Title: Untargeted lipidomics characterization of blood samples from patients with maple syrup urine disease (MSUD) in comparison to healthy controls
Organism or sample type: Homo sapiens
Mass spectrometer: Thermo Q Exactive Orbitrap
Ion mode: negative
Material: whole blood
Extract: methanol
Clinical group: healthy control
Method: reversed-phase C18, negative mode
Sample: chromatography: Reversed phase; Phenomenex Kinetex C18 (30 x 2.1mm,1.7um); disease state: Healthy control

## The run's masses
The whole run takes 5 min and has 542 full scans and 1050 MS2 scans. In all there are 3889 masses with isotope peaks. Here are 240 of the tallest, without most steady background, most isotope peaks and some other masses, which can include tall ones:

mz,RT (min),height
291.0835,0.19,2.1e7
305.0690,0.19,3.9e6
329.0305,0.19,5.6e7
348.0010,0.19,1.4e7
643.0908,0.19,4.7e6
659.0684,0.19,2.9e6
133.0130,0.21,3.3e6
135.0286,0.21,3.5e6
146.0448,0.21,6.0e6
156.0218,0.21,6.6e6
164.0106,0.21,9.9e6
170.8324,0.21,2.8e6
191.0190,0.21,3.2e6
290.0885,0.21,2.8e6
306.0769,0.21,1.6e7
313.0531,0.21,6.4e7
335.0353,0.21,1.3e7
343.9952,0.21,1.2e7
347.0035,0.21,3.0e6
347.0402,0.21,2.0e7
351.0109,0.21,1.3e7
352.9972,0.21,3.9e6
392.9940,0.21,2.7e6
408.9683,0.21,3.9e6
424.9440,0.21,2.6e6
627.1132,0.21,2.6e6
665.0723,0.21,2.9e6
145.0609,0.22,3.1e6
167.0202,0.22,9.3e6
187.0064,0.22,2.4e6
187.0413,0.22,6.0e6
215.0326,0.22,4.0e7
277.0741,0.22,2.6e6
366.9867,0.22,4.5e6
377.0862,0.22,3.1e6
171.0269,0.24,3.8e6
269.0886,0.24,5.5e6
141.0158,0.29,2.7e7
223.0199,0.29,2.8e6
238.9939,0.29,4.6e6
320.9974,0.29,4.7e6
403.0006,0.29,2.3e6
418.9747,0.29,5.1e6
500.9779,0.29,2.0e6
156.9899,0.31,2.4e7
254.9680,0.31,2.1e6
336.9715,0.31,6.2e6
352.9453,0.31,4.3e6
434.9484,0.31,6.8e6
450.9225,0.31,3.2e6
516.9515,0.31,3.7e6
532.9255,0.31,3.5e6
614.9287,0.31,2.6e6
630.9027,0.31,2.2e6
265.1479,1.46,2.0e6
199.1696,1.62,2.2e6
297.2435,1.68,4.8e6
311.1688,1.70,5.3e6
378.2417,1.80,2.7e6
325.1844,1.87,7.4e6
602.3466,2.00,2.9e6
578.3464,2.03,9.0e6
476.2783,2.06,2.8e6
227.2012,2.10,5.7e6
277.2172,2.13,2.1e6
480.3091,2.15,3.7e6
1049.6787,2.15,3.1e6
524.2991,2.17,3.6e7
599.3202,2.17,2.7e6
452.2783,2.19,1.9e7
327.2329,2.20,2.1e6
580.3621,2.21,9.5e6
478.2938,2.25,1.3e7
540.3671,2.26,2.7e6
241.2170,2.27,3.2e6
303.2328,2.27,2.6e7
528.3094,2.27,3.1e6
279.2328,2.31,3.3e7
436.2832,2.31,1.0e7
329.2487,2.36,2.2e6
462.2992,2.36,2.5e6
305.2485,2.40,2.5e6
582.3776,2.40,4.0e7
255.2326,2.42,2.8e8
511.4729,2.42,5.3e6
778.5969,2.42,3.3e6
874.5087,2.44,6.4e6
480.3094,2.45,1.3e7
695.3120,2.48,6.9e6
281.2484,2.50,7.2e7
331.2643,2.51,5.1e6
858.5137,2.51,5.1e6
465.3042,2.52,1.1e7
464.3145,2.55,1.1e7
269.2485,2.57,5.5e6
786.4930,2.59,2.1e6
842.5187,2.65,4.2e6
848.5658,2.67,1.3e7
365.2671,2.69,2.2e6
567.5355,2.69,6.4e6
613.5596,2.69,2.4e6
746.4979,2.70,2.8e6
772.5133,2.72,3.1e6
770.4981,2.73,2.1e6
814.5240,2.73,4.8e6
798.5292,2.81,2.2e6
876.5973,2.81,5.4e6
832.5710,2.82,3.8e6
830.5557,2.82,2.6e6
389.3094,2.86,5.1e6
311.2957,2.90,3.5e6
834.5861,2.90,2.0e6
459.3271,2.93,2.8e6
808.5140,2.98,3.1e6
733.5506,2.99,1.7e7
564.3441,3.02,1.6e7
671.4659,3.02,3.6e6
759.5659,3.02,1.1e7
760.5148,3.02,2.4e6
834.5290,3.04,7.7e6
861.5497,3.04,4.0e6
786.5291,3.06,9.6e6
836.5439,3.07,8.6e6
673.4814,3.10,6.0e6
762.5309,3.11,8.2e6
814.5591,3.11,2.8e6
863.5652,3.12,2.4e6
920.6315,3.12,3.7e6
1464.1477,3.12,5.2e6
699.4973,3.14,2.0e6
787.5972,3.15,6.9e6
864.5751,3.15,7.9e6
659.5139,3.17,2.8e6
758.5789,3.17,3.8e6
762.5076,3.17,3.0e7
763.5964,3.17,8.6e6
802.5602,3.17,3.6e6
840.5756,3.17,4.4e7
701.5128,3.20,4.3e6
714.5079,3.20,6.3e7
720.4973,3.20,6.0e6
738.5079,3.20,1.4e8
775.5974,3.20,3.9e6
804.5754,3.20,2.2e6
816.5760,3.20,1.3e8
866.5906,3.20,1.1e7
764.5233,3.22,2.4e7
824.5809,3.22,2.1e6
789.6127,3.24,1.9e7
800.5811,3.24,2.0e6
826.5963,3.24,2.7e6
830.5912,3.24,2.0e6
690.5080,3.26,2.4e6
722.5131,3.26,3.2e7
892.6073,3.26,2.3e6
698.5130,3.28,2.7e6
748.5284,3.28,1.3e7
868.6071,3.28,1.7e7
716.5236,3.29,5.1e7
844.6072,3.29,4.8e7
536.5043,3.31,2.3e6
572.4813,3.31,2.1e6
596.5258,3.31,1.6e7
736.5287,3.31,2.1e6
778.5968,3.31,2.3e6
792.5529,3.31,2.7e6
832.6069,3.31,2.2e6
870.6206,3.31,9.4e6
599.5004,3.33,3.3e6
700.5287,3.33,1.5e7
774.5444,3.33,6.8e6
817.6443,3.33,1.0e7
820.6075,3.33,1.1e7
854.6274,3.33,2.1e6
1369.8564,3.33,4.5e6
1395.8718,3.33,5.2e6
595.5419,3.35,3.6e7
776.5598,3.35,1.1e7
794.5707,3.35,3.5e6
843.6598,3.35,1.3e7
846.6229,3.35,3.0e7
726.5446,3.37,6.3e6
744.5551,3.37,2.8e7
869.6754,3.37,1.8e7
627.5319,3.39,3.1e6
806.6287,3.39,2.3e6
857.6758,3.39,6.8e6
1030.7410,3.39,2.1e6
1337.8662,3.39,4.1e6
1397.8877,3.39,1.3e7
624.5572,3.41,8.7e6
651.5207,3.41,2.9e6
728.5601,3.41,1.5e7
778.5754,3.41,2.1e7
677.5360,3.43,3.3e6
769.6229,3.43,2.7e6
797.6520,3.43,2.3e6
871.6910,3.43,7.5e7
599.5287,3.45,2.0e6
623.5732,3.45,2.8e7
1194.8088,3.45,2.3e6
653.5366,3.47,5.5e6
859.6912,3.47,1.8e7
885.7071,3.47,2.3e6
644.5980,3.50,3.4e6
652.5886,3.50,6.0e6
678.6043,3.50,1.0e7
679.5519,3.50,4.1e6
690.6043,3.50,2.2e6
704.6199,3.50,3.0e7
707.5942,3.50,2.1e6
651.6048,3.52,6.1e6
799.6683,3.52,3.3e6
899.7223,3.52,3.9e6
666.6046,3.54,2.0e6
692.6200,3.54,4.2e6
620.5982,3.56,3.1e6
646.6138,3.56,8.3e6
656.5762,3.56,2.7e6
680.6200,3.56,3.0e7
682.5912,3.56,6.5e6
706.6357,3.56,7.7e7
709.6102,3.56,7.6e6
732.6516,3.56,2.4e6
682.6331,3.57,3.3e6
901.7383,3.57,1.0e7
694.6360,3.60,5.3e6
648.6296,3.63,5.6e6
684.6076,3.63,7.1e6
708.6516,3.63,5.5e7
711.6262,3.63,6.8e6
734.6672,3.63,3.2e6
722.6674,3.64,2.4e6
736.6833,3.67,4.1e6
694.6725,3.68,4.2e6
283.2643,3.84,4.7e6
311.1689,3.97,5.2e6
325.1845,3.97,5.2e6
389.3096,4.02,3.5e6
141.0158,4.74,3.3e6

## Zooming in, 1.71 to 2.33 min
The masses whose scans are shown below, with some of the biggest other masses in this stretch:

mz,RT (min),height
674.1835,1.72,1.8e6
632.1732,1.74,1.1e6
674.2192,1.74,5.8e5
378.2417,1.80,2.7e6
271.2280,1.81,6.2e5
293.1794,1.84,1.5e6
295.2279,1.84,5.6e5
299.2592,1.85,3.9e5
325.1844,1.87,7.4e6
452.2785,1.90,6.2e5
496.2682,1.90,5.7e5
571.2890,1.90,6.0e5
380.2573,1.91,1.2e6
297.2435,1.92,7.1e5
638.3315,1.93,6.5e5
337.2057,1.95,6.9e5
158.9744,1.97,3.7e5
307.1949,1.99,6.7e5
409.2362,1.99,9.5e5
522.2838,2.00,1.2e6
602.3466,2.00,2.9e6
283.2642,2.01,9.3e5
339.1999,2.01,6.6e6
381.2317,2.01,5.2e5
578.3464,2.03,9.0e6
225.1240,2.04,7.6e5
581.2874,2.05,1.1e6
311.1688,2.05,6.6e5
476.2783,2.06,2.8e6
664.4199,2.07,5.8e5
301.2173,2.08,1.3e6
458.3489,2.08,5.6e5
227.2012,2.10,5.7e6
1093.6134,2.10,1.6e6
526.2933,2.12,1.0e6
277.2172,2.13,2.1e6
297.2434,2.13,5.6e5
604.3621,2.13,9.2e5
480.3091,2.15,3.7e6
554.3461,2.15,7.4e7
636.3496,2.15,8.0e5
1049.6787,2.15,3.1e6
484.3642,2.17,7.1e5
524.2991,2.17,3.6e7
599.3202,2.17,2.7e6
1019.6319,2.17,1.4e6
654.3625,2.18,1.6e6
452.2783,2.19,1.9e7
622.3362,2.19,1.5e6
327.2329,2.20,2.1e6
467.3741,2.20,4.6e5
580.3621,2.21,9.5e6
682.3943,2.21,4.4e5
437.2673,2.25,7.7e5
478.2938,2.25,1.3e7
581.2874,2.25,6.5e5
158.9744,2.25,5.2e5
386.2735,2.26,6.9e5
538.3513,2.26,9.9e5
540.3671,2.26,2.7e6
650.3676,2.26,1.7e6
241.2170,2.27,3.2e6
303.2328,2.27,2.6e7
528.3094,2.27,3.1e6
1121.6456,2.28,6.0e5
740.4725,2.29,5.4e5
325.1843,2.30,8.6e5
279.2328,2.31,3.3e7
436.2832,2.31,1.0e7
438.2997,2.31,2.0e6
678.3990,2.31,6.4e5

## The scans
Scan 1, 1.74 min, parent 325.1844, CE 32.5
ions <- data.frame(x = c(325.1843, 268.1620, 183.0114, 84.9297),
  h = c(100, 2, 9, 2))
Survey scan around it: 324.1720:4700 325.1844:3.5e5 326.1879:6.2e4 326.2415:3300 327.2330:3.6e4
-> Ion formula probably C18H29O3S-.
Assigned peaks: 183.0114 C8H7O3S- loss of C10H22 | 325.1843 C18H29O3S- precursor

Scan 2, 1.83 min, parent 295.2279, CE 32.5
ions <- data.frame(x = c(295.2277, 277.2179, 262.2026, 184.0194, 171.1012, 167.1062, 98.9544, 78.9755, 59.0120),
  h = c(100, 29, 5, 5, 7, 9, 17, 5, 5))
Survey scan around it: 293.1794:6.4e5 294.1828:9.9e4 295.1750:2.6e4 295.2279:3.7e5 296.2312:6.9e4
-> Ion formula C18H31O3-; adduct and structure open. This scan alone may not settle the call.

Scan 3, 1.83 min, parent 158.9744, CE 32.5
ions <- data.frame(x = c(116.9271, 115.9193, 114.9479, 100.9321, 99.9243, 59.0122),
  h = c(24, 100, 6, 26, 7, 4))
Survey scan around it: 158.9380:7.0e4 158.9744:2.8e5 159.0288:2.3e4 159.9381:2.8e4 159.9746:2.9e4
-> Reads as inorganic or metal-containing ion.

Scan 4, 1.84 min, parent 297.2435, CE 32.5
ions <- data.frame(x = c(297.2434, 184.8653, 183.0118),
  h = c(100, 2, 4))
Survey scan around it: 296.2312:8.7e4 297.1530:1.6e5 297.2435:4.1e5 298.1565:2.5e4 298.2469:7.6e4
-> Ion formula C18H33O3-; adduct and structure open. This scan alone may not settle the call.

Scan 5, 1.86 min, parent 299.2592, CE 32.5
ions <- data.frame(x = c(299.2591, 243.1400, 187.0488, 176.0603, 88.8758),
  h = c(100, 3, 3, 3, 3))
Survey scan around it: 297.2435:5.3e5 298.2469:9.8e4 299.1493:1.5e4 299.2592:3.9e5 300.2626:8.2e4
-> Ion formula probably C18H35O3-.

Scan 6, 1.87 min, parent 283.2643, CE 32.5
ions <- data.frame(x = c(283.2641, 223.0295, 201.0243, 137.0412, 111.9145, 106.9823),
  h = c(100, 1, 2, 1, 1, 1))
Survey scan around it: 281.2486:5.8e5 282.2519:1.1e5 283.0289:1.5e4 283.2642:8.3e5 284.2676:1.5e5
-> Ion formula probably C18H35O2-.

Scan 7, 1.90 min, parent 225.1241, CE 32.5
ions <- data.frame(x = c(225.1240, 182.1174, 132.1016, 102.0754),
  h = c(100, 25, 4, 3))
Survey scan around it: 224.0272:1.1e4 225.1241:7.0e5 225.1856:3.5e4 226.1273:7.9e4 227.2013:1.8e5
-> Ion C11H17N2O3-, likely [M-H]- of C11H18N2O3; structure open. This scan alone may not settle the call.
Possible structures for C11H18N2O3 [M-H]- (probability): 0.24 pentobarbital, CCCC(C)C1(CC)C(=O)NC(=O)NC1=O | 0.20 Amobarbital, CCC1(CCC(C)C)C(=O)N=C(O)NC1=O | 0.04 5-ethyl-5-pentan-3-yl-1,3-diazinane-2,4,6-trione, CCC(CC)C1(CC)C(=O)NC(=O)NC1=O | 0.03 5-ethyl-5-(2-methylbutyl)-1,3-diazinane-2,4,6-trione, CCC(C)CC1(CC)C(=O)NC(=O)NC1=O | 0.49 other
Assigned peaks: 182.1174 C10H16NO2- loss of HNCO | 225.1240 C11H17N2O3- precursor

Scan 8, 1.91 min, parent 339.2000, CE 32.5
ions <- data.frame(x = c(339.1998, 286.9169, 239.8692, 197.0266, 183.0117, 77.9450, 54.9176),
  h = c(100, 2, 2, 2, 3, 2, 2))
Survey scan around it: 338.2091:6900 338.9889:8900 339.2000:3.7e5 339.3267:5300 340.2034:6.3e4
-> Ion formula probably C19H31O3S-. This scan alone may not settle the call.

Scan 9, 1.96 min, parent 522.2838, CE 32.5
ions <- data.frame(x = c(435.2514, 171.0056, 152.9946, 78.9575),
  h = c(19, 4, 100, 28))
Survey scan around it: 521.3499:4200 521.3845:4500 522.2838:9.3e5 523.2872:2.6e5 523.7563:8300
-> A weak lead: LPE 18:2, C23H44NO7P, [M+HCOO]-. Another ion of the same compound would help confirm this.
Assigned peaks: 152.9946 C3H6O5P- | 435.2514 C21H40O7P- loss of C3H5NO2

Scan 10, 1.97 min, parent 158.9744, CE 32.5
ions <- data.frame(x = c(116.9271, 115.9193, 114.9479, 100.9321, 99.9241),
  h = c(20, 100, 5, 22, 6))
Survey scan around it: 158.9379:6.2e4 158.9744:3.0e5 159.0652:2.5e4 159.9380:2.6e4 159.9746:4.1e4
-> Reads as inorganic or metal-containing ion.

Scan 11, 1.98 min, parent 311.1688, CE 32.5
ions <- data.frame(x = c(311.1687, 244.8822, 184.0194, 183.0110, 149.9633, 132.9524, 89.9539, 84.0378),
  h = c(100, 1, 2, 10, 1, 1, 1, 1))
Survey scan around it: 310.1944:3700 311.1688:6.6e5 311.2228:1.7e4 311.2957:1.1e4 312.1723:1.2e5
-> Ion formula probably C17H27O3S-.
Possible structures for C17H28O3S [M-H]- (probability): 0.12 C11-LAS, CCCCCCC(CCCC)c1ccc(S(=O)(=O)O)cc1 | 0.06 4-undecan-3-ylbenzenesulfonic acid, CCCCCCCCC(CC)c1ccc(S(=O)(=O)O)cc1 | 0.05 4-undecylbenzenesulfonic acid, CCCCCCCCCCCc1ccc(S(=O)(=O)O)cc1 | 0.04 4-undecan-2-ylbenzenesulfonic acid, CCCCCCCCCC(C)c1ccc(S(=O)(=O)O)cc1 | 0.73 other
Assigned peaks: 183.0110 C8H7O3S- loss of C9H20 | 184.0194 C8H8O3S-• | 311.1687 C17H27O3S- precursor

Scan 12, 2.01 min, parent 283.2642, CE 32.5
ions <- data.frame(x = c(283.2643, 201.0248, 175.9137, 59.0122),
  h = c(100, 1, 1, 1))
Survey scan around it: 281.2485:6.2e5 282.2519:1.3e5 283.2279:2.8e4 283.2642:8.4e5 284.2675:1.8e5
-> Ion C18H35O2-, likely [M-H]- of C18H36O2; structure open.

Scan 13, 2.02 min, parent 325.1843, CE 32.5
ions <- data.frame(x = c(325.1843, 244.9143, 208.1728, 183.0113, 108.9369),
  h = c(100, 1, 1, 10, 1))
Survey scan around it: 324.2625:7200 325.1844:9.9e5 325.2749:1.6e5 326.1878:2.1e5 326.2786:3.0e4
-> Ion C18H29O3S-, likely [M-H]- of C18H30O3S; structure open.
Assigned peaks: 183.0113 C8H7O3S- loss of C10H22 | 325.1843 C18H29O3S- precursor

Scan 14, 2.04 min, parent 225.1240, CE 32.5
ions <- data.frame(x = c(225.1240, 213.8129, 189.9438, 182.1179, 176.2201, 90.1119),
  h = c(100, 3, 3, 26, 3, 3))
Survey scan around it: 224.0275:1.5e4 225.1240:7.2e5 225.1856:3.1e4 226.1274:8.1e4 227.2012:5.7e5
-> Ion C11H17N2O3-, likely [M-H]- of C11H18N2O3; structure open. This scan alone may not settle the call.
Possible structures for C11H18N2O3 [M-H]- (probability): 0.24 pentobarbital, CCCC(C)C1(CC)C(=O)NC(=O)NC1=O | 0.20 Amobarbital, CCC1(CCC(C)C)C(=O)N=C(O)NC1=O | 0.04 5-ethyl-5-pentan-3-yl-1,3-diazinane-2,4,6-trione, CCC(CC)C1(CC)C(=O)NC(=O)NC1=O | 0.03 5-ethyl-5-(2-methylbutyl)-1,3-diazinane-2,4,6-trione, CCC(C)CC1(CC)C(=O)NC(=O)NC1=O | 0.49 other
Assigned peaks: 182.1179 C10H16NO2- loss of HNCO | 225.1240 C11H17N2O3- precursor

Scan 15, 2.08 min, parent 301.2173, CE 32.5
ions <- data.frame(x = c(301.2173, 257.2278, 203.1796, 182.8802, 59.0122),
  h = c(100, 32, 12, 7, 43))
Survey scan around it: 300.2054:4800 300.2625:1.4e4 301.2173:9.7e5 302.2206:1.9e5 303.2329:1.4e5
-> Ion formula C20H29O2-; adduct and structure open. This scan alone may not settle the call.

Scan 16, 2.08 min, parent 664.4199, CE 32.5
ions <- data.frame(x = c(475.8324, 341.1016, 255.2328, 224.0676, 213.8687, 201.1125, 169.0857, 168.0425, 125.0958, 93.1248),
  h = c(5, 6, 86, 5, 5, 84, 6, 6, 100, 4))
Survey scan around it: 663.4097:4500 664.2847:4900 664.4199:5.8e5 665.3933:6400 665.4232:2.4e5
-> Ion formula C33H63NO10P-; adduct and structure open. Likely class: Glycerophospholipids.
Assigned peaks: 168.0425 C4H11NO4P- | 201.1125 C10H17O4- | 255.2328 C16H31O2-

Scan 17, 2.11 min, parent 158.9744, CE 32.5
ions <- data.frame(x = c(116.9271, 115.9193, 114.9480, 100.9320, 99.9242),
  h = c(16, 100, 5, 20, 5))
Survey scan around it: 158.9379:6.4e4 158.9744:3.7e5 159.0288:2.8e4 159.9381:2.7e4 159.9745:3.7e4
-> Reads as inorganic or metal-containing ion.

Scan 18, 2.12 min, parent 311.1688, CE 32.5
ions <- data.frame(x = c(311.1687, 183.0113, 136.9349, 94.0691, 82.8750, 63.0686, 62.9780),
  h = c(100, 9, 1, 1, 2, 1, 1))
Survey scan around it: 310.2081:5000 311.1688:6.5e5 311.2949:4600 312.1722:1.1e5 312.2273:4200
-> Ion C17H27O3S-, likely [M-H]- of C17H28O3S; structure open. This scan alone may not settle the call.
Possible structures for C17H28O3S [M-H]- (probability): 0.12 4-undecan-3-ylbenzenesulfonic acid, CCCCCCCCC(CC)c1ccc(S(=O)(=O)O)cc1 | 0.10 4-undecan-6-ylbenzenesulfonic acid, CCCCCC(CCCCC)c1ccc(S(=O)(=O)O)cc1 | 0.06 C11-LAS, CCCCCCC(CCCC)c1ccc(S(=O)(=O)O)cc1 | 0.06 4-undecan-2-ylbenzenesulfonic acid, CCCCCCCCCC(C)c1ccc(S(=O)(=O)O)cc1 | 0.66 other
Assigned peaks: 183.0113 C8H7O3S- loss of C9H20 | 311.1687 C17H27O3S- precursor

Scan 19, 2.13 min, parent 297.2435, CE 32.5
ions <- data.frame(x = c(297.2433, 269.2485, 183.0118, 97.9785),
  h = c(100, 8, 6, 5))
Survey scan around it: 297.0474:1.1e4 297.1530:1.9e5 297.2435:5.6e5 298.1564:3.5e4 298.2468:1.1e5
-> Ion formula C18H33O3-; adduct and structure open.

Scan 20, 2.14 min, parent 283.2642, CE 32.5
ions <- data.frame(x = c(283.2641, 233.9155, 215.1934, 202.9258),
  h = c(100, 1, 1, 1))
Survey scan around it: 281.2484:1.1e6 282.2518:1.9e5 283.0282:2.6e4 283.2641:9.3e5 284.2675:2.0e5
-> Ion formula probably C18H35O2-.

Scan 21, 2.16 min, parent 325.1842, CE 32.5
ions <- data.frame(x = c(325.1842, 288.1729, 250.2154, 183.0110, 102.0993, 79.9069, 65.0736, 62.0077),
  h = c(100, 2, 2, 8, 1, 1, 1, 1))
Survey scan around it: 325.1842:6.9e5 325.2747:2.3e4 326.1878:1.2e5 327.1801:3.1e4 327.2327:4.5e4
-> Ion formula C18H29O3S-; adduct and structure open. This scan alone may not settle the call.

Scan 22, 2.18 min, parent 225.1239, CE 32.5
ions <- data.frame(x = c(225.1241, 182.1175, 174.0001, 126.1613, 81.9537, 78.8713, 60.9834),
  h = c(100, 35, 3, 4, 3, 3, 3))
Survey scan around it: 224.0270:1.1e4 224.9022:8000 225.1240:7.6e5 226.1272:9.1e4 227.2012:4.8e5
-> Ion C11H17N2O3-, likely [M-H]- of C11H18N2O3; structure open. This scan alone may not settle the call.
Possible structures for C11H18N2O3 [M-H]- (probability): 0.24 pentobarbital, CCCC(C)C1(CC)C(=O)NC(=O)NC1=O | 0.18 Amobarbital, CCC1(CCC(C)C)C(=O)N=C(O)NC1=O | 0.05 5-ethyl-5-pentan-3-yl-1,3-diazinane-2,4,6-trione, CCC(CC)C1(CC)C(=O)NC(=O)NC1=O | 0.05 5-ethyl-5-pentyl-1,3-diazinane-2,4,6-trione, CCCCCC1(CC)C(=O)NC(=O)NC1=O | 0.03 5-butyl-5-propyl-1,3-diazinane-2,4,6-trione, CCCCC1(CCC)C(=O)NC(=O)NC1=O | 0.45 other
Assigned peaks: 182.1175 C10H16NO2- loss of HNCO | 225.1241 C11H17N2O3- precursor

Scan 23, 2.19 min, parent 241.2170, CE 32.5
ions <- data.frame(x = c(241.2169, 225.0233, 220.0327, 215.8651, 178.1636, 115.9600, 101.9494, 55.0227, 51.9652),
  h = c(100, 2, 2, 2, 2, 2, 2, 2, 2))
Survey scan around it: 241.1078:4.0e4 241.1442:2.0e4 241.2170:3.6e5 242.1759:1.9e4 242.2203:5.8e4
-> Ion formula C15H29O2-; adduct and structure open. May be an in-source fragment.

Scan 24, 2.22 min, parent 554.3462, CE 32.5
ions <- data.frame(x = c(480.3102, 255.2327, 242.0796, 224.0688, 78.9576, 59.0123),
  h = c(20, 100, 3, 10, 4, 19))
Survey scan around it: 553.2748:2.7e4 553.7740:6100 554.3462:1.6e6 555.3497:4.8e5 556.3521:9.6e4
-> Probably LPC 16:0, C24H50NO7P, as [M+CH3COO]-.
Assigned peaks: 224.0688 C7H15NO5P- | 255.2327 C16H31O2- | 480.3102 C23H47NO7P- loss of C3H6O2

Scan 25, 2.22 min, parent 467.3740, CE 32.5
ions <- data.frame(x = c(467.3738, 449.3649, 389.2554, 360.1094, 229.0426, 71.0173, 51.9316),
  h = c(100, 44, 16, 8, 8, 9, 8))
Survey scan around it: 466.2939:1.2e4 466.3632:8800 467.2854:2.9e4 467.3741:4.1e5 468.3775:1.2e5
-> Ion formula probably C28H51O5-.

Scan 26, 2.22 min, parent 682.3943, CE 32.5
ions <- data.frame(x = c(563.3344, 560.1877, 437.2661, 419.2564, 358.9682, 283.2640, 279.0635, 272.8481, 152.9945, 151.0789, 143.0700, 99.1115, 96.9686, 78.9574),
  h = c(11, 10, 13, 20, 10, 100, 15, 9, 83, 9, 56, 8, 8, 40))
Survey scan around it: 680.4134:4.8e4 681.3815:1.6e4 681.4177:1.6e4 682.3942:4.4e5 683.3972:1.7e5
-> A weak lead: PS 24:0, C30H58NO10P, [M+CH3COO]-.

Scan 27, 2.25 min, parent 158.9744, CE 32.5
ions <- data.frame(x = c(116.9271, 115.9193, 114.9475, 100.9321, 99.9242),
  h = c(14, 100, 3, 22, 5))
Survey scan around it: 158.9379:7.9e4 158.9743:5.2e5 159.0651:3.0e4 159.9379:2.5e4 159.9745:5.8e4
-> Reads as inorganic or metal-containing ion.

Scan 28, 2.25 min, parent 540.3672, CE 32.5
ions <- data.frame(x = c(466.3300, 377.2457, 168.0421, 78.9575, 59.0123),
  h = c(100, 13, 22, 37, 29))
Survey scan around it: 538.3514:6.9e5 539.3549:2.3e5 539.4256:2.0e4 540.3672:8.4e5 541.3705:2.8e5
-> A weak lead: PC O-16:0, C24H52NO6P, [M+CH3COO]-.
Assigned peaks: 168.0421 C4H11NO4P- | 377.2457 C19H38O5P- loss of C7H17NO3 | 466.3300 C23H49NO6P- loss of C3H6O2

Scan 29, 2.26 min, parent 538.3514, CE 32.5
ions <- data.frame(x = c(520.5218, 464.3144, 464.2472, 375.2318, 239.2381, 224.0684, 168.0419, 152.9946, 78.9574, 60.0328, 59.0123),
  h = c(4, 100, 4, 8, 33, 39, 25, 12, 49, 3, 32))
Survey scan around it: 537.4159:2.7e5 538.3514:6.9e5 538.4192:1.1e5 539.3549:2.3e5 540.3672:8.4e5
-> A weak lead: LPC O-16:1, C24H50NO6P, [M+CH3COO]-.
Assigned peaks: 168.0419 C4H11NO4P- | 224.0684 C7H15NO5P- | 239.2381 C16H31O- | 464.3144 C23H47NO6P- loss of C3H6O2

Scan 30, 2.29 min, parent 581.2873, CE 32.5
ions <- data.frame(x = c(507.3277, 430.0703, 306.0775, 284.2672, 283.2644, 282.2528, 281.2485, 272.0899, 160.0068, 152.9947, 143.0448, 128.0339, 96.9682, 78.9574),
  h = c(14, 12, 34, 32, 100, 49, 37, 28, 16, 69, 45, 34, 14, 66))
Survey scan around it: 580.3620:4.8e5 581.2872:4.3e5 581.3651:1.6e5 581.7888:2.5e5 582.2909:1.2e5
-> Reads as multiply charged ion. Another ion of the same compound would help confirm this.

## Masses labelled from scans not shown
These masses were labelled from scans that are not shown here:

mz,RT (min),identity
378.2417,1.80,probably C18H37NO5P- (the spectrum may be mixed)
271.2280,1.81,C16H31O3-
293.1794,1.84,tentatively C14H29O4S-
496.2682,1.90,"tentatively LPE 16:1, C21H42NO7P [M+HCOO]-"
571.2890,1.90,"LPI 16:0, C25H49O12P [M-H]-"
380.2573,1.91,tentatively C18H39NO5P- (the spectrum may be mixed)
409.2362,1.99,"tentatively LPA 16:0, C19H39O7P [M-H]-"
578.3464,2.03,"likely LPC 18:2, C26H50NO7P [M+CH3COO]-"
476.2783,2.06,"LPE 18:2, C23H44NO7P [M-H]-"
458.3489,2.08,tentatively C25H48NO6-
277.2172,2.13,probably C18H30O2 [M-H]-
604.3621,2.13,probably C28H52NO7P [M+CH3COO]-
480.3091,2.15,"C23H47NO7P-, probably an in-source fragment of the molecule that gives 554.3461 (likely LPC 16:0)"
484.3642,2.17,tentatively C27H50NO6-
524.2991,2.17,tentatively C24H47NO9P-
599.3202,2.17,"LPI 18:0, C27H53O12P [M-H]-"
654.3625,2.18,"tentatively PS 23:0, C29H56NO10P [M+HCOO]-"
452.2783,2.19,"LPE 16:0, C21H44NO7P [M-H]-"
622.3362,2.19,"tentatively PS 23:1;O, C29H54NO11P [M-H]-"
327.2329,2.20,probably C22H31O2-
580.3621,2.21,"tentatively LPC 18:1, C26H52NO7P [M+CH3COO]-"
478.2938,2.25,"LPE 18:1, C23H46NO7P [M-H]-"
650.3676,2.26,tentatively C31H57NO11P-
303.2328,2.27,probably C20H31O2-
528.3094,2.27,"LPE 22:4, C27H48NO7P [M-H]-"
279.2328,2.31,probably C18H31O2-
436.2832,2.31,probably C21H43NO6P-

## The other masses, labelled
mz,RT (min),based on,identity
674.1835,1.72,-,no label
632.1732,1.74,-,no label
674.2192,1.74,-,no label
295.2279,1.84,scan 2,probably C18H31O3-
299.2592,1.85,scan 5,tentatively C18H35O3-
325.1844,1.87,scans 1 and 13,probably C18H30O3S [M-H]-
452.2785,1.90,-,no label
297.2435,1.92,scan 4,probably C18H33O3-
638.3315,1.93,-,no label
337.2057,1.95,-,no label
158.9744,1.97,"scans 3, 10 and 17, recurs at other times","probably an inorganic or metal-containing ion (perhaps background, or a peak's tail)"
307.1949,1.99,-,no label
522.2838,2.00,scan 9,"tentatively LPE 18:2, C23H44NO7P [M+HCOO]-"
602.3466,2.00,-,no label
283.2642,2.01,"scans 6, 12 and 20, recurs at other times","probably C18H36O2 [M-H]- (perhaps background, or a peak's tail)"
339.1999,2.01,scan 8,tentatively C19H31O3S-
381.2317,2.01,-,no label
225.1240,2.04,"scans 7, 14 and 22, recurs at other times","probably C11H18N2O3 [M-H]- (perhaps background, or a peak's tail)"
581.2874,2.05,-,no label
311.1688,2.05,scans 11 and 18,probably C17H28O3S [M-H]-
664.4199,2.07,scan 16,C33H63NO10P-
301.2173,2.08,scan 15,probably C20H29O2-
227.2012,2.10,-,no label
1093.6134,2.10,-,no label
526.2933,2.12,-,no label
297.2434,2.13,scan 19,probably C18H33O3-
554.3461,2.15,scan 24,"likely LPC 16:0, C24H50NO7P [M+CH3COO]-"
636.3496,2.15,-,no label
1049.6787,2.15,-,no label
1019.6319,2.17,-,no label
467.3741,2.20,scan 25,tentatively C28H51O5-
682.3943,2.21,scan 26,"tentatively PS 24:0, C30H58NO10P [M+CH3COO]-"
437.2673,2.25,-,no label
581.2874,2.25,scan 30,probably a multiply charged ion
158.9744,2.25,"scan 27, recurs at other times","probably an inorganic or metal-containing ion (perhaps background, or a peak's tail)"
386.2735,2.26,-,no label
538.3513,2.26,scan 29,"tentatively LPC O-16:1, C24H50NO6P [M+CH3COO]-"
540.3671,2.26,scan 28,"tentatively PC O-16:0, C24H52NO6P [M+CH3COO]-"
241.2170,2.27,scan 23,probably C15H29O2-
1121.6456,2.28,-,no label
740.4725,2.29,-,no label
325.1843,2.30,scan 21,probably C18H29O3S-
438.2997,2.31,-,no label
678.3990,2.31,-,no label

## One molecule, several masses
- At 2.15 min, 2 masses probably come from one molecule, likely LPC 16:0 (C24H50NO7P): 554.3461 [M+CH3COO]- and 480.3091 fragment.